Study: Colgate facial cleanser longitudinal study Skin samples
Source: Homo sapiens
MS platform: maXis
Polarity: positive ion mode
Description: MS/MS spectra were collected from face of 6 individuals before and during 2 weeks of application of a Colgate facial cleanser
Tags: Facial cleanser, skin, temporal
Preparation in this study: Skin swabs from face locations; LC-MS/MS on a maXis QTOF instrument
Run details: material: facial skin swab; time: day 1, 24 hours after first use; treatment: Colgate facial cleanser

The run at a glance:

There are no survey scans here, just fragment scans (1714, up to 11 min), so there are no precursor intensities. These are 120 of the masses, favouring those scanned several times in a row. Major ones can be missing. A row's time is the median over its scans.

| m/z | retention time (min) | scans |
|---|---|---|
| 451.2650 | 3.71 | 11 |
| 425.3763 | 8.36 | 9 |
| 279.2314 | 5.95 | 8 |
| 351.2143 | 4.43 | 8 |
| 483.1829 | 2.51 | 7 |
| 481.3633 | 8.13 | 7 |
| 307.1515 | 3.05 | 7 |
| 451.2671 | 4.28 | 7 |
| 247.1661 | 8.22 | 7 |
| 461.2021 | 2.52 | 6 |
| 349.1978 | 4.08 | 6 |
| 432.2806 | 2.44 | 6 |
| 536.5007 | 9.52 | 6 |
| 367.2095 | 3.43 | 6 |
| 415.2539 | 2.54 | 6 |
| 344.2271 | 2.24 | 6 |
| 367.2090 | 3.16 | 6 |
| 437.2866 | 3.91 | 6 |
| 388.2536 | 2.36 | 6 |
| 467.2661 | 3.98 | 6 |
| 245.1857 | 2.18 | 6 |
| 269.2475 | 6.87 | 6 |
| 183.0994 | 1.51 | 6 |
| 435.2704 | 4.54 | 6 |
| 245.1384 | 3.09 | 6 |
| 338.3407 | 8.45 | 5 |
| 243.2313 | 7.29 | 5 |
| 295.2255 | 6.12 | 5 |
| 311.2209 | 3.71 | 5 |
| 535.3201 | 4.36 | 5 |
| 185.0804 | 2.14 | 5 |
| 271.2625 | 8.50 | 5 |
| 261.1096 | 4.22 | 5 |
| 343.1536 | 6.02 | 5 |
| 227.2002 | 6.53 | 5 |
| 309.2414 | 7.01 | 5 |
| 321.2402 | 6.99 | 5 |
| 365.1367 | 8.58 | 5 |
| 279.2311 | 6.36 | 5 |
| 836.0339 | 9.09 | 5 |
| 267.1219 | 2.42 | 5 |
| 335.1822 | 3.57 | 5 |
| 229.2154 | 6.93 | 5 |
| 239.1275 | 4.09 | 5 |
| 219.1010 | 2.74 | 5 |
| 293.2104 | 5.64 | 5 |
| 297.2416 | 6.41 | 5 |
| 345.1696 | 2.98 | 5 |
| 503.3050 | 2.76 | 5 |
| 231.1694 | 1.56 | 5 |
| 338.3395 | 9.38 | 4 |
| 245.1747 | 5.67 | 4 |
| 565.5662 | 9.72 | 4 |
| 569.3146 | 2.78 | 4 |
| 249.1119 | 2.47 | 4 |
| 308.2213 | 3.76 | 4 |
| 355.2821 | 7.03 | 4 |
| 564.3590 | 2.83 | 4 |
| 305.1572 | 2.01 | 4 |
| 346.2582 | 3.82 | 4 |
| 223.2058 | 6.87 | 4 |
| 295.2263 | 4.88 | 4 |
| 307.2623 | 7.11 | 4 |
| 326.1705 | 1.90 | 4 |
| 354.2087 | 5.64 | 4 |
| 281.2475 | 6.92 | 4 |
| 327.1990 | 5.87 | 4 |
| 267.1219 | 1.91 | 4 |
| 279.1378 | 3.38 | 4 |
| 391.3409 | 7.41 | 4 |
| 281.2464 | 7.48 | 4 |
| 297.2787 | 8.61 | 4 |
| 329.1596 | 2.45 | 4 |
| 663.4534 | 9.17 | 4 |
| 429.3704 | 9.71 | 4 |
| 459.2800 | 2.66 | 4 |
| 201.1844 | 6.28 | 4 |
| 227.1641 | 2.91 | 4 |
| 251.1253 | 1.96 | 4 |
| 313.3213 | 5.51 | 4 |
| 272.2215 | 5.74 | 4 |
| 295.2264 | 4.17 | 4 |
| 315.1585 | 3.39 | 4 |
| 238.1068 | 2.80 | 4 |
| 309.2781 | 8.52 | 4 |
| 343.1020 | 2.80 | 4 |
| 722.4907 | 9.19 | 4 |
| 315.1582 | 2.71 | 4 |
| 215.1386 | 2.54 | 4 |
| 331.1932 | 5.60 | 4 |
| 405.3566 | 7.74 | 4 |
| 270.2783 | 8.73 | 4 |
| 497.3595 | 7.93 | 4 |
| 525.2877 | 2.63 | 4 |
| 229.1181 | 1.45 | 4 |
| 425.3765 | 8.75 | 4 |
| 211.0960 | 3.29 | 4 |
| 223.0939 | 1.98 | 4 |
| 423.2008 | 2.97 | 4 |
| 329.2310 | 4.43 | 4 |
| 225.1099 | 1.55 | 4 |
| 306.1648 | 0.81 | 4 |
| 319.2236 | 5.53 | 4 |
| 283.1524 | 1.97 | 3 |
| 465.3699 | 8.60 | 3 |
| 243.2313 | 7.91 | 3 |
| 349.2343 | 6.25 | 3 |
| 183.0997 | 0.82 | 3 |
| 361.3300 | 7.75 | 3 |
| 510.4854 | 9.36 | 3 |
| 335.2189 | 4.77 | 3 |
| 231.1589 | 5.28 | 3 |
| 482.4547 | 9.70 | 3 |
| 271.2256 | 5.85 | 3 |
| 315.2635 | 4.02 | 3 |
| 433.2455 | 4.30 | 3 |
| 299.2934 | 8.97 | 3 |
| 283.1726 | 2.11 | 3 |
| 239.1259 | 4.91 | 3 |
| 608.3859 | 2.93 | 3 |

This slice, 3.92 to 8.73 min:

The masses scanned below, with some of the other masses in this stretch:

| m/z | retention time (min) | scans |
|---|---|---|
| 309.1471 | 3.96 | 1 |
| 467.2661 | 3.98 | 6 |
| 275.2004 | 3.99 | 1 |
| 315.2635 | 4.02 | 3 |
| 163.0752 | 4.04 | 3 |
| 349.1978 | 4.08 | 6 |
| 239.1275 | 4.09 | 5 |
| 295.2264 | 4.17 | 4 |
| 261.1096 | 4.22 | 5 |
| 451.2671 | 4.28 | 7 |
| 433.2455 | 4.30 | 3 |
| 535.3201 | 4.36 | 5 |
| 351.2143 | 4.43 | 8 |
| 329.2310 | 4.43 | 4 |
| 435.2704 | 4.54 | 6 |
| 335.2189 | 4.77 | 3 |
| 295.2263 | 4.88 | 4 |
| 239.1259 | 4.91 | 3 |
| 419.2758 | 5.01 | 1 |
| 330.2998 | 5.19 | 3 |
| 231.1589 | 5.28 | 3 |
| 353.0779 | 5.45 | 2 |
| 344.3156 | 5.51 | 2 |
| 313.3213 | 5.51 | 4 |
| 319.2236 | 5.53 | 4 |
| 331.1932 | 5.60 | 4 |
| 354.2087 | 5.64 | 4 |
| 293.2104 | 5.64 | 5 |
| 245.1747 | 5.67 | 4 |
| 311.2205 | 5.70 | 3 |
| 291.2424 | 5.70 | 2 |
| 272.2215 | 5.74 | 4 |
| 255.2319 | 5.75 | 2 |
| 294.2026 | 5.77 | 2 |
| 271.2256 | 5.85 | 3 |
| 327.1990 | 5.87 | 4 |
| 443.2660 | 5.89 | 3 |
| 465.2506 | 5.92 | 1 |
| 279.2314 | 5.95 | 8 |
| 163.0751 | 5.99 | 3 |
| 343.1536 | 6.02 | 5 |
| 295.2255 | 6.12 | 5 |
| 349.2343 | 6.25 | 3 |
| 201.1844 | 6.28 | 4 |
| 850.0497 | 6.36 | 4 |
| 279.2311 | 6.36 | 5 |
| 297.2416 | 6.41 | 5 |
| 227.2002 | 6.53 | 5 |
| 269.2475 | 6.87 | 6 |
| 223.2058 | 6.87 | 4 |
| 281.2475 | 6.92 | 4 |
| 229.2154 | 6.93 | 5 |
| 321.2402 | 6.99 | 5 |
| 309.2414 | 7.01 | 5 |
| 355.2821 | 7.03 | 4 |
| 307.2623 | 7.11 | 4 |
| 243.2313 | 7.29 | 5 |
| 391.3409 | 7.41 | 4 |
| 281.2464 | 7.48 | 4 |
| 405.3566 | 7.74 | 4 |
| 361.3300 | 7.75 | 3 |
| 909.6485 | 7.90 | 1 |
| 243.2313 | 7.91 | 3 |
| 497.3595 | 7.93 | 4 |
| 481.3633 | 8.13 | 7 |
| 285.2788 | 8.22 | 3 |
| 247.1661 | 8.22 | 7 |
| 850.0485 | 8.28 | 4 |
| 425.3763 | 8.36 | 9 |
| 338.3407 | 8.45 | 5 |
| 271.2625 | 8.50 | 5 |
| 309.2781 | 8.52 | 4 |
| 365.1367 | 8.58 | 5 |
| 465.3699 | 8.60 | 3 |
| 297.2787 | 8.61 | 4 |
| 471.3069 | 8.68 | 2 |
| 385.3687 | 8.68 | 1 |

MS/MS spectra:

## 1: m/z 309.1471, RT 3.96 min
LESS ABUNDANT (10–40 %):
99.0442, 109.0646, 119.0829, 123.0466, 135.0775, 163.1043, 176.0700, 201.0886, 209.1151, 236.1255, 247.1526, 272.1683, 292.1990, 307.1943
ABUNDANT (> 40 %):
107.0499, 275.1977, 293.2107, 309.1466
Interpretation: Best ion formula, uncertain: C20H21O3+. May be an in-source fragment. Much of the strong signal is not assigned to this ion.

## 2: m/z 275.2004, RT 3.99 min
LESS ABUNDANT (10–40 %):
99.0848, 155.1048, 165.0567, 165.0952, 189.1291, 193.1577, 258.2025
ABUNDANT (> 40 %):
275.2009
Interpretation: Best ion formula, uncertain: C18H27O2+. May be an in-source fragment.

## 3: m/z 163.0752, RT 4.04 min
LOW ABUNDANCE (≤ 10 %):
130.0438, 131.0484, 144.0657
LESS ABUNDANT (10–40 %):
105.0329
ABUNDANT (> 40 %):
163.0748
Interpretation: Fragment formulas: 131.0484 C9H7O+, 105.0329 C7H5O+. The ion is C10H11O2+. May be an in-source fragment. Estimated probability 0.96.

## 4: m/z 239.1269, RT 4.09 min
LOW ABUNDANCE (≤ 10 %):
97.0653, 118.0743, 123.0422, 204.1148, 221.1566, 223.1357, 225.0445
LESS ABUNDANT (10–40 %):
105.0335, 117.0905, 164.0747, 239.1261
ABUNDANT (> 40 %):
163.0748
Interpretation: Fragment formulas: 163.0748 C10H11O2+, 117.0905 C6H13O2+, 105.0335 C7H5O+, 97.0653 C6H9O+. Ion C13H19O4+, likely [M+H]+ of C13H18O4; structure open. Estimated probability 0.96.

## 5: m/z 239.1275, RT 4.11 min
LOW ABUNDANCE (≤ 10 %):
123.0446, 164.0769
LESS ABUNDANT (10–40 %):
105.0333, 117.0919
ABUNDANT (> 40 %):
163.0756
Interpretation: Fragment formulas: 163.0756 C10H11O2+, 123.0446 C7H7O2+, 117.0919 C6H13O2+, 105.0333 C7H5O+. Ion C13H19O4+, likely [M+H]+ of C13H18O4; structure open. Estimated probability 0.98.

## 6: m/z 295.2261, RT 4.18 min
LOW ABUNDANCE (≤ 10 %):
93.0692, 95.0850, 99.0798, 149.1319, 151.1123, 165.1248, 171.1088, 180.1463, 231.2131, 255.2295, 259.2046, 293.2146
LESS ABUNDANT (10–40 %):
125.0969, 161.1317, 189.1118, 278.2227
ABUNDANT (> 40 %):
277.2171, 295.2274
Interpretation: Assigned product ions: 277.2171 C18H29O2+, 125.0969 C8H13O+. The ion is C18H31O3+. Estimated probability 1.00.

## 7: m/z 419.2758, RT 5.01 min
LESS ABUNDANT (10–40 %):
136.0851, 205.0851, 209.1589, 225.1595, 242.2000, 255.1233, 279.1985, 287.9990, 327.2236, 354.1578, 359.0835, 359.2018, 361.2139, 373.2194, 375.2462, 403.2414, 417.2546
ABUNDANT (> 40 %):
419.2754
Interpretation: Best ion formula, uncertain: C25H39O5+. A better scan would help confirm this. Much of the strong signal is not assigned to this ion.

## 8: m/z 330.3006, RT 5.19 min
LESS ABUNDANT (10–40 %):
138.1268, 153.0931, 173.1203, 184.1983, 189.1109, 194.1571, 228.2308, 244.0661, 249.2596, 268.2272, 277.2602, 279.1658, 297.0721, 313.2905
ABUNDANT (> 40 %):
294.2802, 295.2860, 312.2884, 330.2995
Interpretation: Assigned product ions: 312.2884 C19H38NO2+, 294.2802 C19H36NO+, 228.2308 C14H30NO+. The ion is C19H40NO3+. Estimated probability 0.96.

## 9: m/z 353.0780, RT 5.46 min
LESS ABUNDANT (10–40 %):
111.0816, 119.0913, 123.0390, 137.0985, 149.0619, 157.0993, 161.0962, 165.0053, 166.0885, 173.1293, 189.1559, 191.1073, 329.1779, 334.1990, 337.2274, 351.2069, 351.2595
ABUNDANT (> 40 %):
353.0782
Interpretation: Best ion formula, uncertain: C18H18KO5+. Another ion of the same compound would help confirm this.

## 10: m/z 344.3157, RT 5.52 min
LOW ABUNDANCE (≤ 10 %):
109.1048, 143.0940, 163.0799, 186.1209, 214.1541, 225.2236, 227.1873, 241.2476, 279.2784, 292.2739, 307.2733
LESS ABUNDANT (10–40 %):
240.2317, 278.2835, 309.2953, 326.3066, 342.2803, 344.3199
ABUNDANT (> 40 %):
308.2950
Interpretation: The ion is C20H42NO3+. Estimated probability 0.99.

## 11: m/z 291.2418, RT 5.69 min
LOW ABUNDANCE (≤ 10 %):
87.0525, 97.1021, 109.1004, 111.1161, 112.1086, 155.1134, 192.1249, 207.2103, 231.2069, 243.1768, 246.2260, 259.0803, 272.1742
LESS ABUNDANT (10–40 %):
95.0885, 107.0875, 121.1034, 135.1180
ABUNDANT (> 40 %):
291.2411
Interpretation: The ion is C18H31N2O+. A better scan would help confirm this.

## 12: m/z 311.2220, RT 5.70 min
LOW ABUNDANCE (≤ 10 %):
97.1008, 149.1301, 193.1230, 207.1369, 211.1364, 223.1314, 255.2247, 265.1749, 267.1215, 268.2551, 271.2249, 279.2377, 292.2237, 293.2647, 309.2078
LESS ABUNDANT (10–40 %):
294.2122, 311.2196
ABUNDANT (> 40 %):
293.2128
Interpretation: Fragment formulas: 293.2128 C18H29O3+, 207.1369 C13H19O2+, 193.1230 C12H17O2+. Ion C18H31O4+, likely [M+H]+ of C18H30O4; structure open. Estimated probability 0.83.
Structure candidates for C18H30O4 [M+H]+, most likely first: Plymuthipyranone B, CCCCCCCCCC1CC(=O)C(=C(O)CCC)C(=O)O1 14%; 3-(1-hydroxyoctylidene)-6-pentyloxane-2,4-dione, CCCCCCCC(O)=C1C(=O)CC(CCCCC)OC1=O 4%; something else 82%

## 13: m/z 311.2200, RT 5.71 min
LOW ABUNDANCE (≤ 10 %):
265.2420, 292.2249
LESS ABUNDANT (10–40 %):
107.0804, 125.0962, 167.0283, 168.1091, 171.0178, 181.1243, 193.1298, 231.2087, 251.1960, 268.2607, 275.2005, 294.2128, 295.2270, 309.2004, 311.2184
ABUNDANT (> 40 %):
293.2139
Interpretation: Peaks explained: 275.2005 C18H27O2+, 231.2087 C17H27+. Best ion formula, uncertain: C18H31O4+.

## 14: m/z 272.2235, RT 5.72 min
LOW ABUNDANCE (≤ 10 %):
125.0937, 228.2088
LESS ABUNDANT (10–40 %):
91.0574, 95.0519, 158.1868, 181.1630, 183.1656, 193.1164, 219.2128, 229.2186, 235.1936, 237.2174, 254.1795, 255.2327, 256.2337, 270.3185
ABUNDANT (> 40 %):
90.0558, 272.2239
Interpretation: The ion is C15H30NO3+. A better scan would help confirm this.

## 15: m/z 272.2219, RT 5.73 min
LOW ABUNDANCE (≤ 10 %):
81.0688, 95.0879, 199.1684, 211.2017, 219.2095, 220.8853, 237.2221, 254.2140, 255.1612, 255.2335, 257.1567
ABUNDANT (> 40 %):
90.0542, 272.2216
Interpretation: Ion C15H30NO3+, likely [M+H]+ of C15H29NO3; structure open. Estimated probability 0.84. Likely class: Carboxylic acids and derivatives. A better scan would help confirm this.

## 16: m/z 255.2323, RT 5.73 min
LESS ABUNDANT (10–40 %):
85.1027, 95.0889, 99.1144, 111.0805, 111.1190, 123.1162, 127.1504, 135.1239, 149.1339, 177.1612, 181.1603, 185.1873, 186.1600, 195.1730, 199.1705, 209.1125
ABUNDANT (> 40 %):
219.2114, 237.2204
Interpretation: Ion C16H31O2+, likely [M+H]+ of C16H30O2; structure open. Estimated probability 0.86.

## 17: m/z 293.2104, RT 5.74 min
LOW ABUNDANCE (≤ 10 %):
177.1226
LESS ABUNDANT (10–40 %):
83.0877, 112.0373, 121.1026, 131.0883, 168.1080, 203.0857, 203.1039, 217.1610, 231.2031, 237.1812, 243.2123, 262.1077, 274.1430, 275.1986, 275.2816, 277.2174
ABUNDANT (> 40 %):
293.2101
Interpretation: Best ion formula, uncertain: C18H29O3+. A better scan would help confirm this. Much of the strong signal is not assigned to this ion.

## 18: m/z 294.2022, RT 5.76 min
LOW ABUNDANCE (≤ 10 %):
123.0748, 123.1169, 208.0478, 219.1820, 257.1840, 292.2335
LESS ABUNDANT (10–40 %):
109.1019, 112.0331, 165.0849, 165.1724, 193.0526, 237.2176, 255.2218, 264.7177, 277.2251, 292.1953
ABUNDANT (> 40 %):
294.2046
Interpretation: Elutes with scan 15, and together they fit one molecule, C15H29NO3, as [M+H]+ there and [M+Na]+ here. That would make the ion C15H29NNaO3+.

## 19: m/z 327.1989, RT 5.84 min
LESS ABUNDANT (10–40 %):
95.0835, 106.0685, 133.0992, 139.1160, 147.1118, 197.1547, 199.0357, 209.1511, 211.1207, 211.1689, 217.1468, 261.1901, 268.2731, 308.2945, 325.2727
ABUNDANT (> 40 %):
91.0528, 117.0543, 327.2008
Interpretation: Best ion formula, uncertain: C18H31O3S+. A better scan would help confirm this. Much of the strong signal is not assigned to this ion.

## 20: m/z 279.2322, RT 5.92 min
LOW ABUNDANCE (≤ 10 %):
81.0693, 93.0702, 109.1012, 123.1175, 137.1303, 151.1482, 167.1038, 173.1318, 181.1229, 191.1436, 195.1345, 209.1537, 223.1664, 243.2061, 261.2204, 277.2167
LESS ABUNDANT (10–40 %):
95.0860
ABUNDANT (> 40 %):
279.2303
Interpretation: Fragment formulas: 261.2204 C18H29O+, 95.0860 C7H11+. The ion is C18H31O2+. Estimated probability 1.00.

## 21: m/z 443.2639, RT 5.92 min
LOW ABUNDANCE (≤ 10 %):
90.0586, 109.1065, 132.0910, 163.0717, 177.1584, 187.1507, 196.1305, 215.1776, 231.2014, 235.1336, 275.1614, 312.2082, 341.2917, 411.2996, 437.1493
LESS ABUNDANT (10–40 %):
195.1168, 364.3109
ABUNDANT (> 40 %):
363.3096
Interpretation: Ion C20H43O8S+, likely [M+H]+ of C20H42O8S; structure open. A better scan would help confirm this. Estimated probability 0.72.
Structure candidates for C20H42O8S [M+H]+, most likely first: CCCCCCCCCCCCOCCOCCOCCOCCOS(=O)(=O)O 41%; something else 59%

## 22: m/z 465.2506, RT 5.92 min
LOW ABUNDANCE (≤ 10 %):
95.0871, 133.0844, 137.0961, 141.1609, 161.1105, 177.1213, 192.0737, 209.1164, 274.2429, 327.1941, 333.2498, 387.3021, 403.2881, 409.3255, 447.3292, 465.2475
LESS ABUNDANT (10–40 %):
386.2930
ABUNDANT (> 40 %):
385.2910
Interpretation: Comes out with scan 21, and the two masses fit one molecule, C20H42O8S, as [M+H]+ there and [M+Na]+ here. Tentatively CCCCCCCCCCCCOCCOCCOCCOCCOS(=O)(=O)O or a related isomer (C20H42O8S, [M+Na]+). A better scan would help confirm this. Estimated probability 0.59.

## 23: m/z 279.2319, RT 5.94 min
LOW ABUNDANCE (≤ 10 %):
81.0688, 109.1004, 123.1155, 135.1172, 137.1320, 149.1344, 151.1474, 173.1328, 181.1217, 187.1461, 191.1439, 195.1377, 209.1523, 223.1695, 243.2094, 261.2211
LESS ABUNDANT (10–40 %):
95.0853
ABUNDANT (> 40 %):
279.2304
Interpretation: C18H30O2, [M+H]+: FA 18:3 or an isomer (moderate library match). Double-bond position and branching are not determined.

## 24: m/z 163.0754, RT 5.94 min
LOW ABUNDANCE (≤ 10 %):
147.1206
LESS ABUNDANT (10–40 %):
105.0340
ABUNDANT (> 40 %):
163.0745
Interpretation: The ion is C10H11O2+. May be an in-source fragment. Estimated probability 1.00.

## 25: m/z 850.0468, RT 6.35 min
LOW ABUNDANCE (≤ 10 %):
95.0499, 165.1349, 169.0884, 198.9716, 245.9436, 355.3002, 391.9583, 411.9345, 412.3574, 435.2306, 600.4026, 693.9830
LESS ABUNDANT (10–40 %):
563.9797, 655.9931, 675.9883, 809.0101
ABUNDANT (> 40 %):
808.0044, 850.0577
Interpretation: Losses from the precursor: C3H6 to 808.0044. Small ions: 95.0499 C6H7O+.

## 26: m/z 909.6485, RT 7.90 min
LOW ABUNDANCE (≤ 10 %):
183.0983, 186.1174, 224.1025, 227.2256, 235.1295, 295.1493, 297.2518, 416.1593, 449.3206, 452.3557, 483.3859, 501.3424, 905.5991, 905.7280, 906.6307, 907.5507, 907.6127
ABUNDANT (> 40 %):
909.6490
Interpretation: Best ion formula, uncertain: C46H94NaO15+. Another ion of the same compound would help confirm this.

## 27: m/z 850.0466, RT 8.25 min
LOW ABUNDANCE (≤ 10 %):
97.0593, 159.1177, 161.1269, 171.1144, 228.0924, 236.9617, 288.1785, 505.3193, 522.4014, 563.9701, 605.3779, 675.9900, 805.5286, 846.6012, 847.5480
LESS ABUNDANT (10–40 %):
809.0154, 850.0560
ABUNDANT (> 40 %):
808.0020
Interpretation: Losses from the precursor: C3H6 to 808.0020. Small ions: 159.1177 C12H15+.

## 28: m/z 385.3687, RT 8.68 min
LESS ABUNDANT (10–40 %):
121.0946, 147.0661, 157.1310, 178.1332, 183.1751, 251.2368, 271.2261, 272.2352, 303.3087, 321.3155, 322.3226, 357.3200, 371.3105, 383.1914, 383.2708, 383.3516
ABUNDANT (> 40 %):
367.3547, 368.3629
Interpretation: Best ion formula, uncertain: C24H49O3+. A better scan would help confirm this. Estimated probability 0.82.

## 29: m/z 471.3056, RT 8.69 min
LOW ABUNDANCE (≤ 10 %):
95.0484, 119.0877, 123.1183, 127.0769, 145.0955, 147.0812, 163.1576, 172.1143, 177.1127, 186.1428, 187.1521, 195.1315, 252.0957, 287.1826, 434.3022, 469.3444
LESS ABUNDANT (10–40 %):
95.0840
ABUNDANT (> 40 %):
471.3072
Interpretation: Best ion formula, uncertain: C27H44NaO5+. Another ion of the same compound would help confirm this.

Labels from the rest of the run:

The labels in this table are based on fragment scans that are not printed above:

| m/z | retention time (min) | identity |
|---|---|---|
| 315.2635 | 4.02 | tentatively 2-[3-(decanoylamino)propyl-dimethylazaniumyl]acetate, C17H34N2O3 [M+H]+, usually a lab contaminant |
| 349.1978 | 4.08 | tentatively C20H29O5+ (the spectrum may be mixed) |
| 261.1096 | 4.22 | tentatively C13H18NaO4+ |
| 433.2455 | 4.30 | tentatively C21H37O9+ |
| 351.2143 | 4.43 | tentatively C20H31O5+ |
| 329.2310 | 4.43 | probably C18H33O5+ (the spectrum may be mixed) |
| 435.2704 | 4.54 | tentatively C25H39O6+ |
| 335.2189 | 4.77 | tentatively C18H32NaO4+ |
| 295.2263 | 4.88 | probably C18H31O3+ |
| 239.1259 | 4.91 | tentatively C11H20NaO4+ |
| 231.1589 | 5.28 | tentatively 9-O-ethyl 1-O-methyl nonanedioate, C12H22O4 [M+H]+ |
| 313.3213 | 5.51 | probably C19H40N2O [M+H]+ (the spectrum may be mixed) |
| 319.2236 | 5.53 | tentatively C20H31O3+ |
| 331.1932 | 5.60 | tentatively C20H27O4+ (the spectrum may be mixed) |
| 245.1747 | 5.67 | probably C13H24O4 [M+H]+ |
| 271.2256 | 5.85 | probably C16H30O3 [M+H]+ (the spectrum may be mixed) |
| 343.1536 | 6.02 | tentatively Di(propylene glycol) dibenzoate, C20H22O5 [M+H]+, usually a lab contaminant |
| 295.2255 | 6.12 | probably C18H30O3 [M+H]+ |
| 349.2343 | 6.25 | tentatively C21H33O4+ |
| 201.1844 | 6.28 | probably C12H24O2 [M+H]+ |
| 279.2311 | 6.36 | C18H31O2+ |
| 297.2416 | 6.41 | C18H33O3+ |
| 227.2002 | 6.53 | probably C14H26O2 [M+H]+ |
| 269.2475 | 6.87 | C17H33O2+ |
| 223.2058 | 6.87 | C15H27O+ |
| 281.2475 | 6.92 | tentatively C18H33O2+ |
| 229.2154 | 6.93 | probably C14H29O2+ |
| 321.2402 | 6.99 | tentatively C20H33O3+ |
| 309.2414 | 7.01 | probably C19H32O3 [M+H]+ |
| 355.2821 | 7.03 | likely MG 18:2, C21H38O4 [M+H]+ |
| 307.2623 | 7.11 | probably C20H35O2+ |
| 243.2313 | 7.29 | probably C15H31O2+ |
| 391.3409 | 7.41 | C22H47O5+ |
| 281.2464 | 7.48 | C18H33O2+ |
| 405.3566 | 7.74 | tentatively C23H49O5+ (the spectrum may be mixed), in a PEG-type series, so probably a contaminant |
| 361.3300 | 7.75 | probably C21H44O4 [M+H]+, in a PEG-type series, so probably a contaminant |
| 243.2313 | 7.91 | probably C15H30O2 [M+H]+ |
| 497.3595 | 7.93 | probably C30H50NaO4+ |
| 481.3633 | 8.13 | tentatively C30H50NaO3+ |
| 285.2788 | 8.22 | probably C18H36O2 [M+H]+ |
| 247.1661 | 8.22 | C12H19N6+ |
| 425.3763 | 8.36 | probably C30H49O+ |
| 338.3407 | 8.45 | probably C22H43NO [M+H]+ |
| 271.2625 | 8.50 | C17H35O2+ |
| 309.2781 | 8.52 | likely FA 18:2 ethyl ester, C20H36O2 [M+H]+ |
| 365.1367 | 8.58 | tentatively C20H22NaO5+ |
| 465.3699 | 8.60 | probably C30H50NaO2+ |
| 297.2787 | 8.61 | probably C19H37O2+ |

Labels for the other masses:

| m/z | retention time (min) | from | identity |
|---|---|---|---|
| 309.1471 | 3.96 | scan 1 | tentatively C20H21O3+ (the spectrum may be mixed) |
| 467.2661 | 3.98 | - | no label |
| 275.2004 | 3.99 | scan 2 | tentatively C18H27O2+ |
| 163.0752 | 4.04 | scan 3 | C10H11O2+ |
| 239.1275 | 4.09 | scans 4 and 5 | probably C13H18O4 [M+H]+ |
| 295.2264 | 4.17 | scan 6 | C18H31O3+ |
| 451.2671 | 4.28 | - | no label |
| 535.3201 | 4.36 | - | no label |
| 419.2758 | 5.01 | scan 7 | tentatively C25H39O5+ (the spectrum may be mixed) |
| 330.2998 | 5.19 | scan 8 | C19H40NO3+ |
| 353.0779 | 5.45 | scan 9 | tentatively C18H18KO5+ |
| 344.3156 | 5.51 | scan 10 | C20H42NO3+ |
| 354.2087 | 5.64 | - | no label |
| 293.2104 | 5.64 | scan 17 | tentatively C18H29O3+ (the spectrum may be mixed) |
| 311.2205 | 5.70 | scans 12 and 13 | probably C18H30O4 [M+H]+ |
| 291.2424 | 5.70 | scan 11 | probably C18H31N2O+ |
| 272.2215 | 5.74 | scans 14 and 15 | probably C15H29NO3 [M+H]+ |
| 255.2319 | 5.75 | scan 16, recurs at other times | probably C16H30O2 [M+H]+ (perhaps background, or a peak's tail) |
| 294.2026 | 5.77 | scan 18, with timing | probably [M+Na]+ of the molecule that gives 272.2215 (C15H29NO3) |
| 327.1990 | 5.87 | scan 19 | tentatively C18H31O3S+ (the spectrum may be mixed) |
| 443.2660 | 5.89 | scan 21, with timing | probably [M+H]+ of the molecule that gives 465.2506 (tentatively CCCCCCCCCCCCOCCOCCOCCOCCOS(=O)(=O)O or an isomer), usually a lab contaminant |
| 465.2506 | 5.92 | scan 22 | tentatively CCCCCCCCCCCCOCCOCCOCCOCCOS(=O)(=O)O or an isomer, C20H42O8S [M+Na]+, usually a lab contaminant |
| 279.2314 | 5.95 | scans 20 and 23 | tentatively FA 18:3 or an isomer, C18H30O2 [M+H]+ |
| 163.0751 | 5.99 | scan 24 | C10H11O2+ |
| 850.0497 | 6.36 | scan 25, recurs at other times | no label (perhaps background, or a peak's tail) |
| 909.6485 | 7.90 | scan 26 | tentatively C46H94NaO15+ |
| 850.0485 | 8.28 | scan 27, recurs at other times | no label (perhaps background, or a peak's tail) |
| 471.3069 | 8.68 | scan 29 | tentatively C27H44NaO5+ |
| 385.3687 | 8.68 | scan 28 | tentatively C24H49O3+ |

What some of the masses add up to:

- At 5.74 min, 2 masses probably come from one molecule, C15H29NO3: 272.2215 [M+H]+ and 294.2026 [M+Na]+.
- At 5.92 min, 2 masses probably come from one molecule, tentatively CCCCCCCCCCCCOCCOCCOCCOCCOS(=O)(=O)O or an isomer (C20H42O8S), usually a lab contaminant: 465.2506 [M+Na]+ and 443.2660 [M+H]+.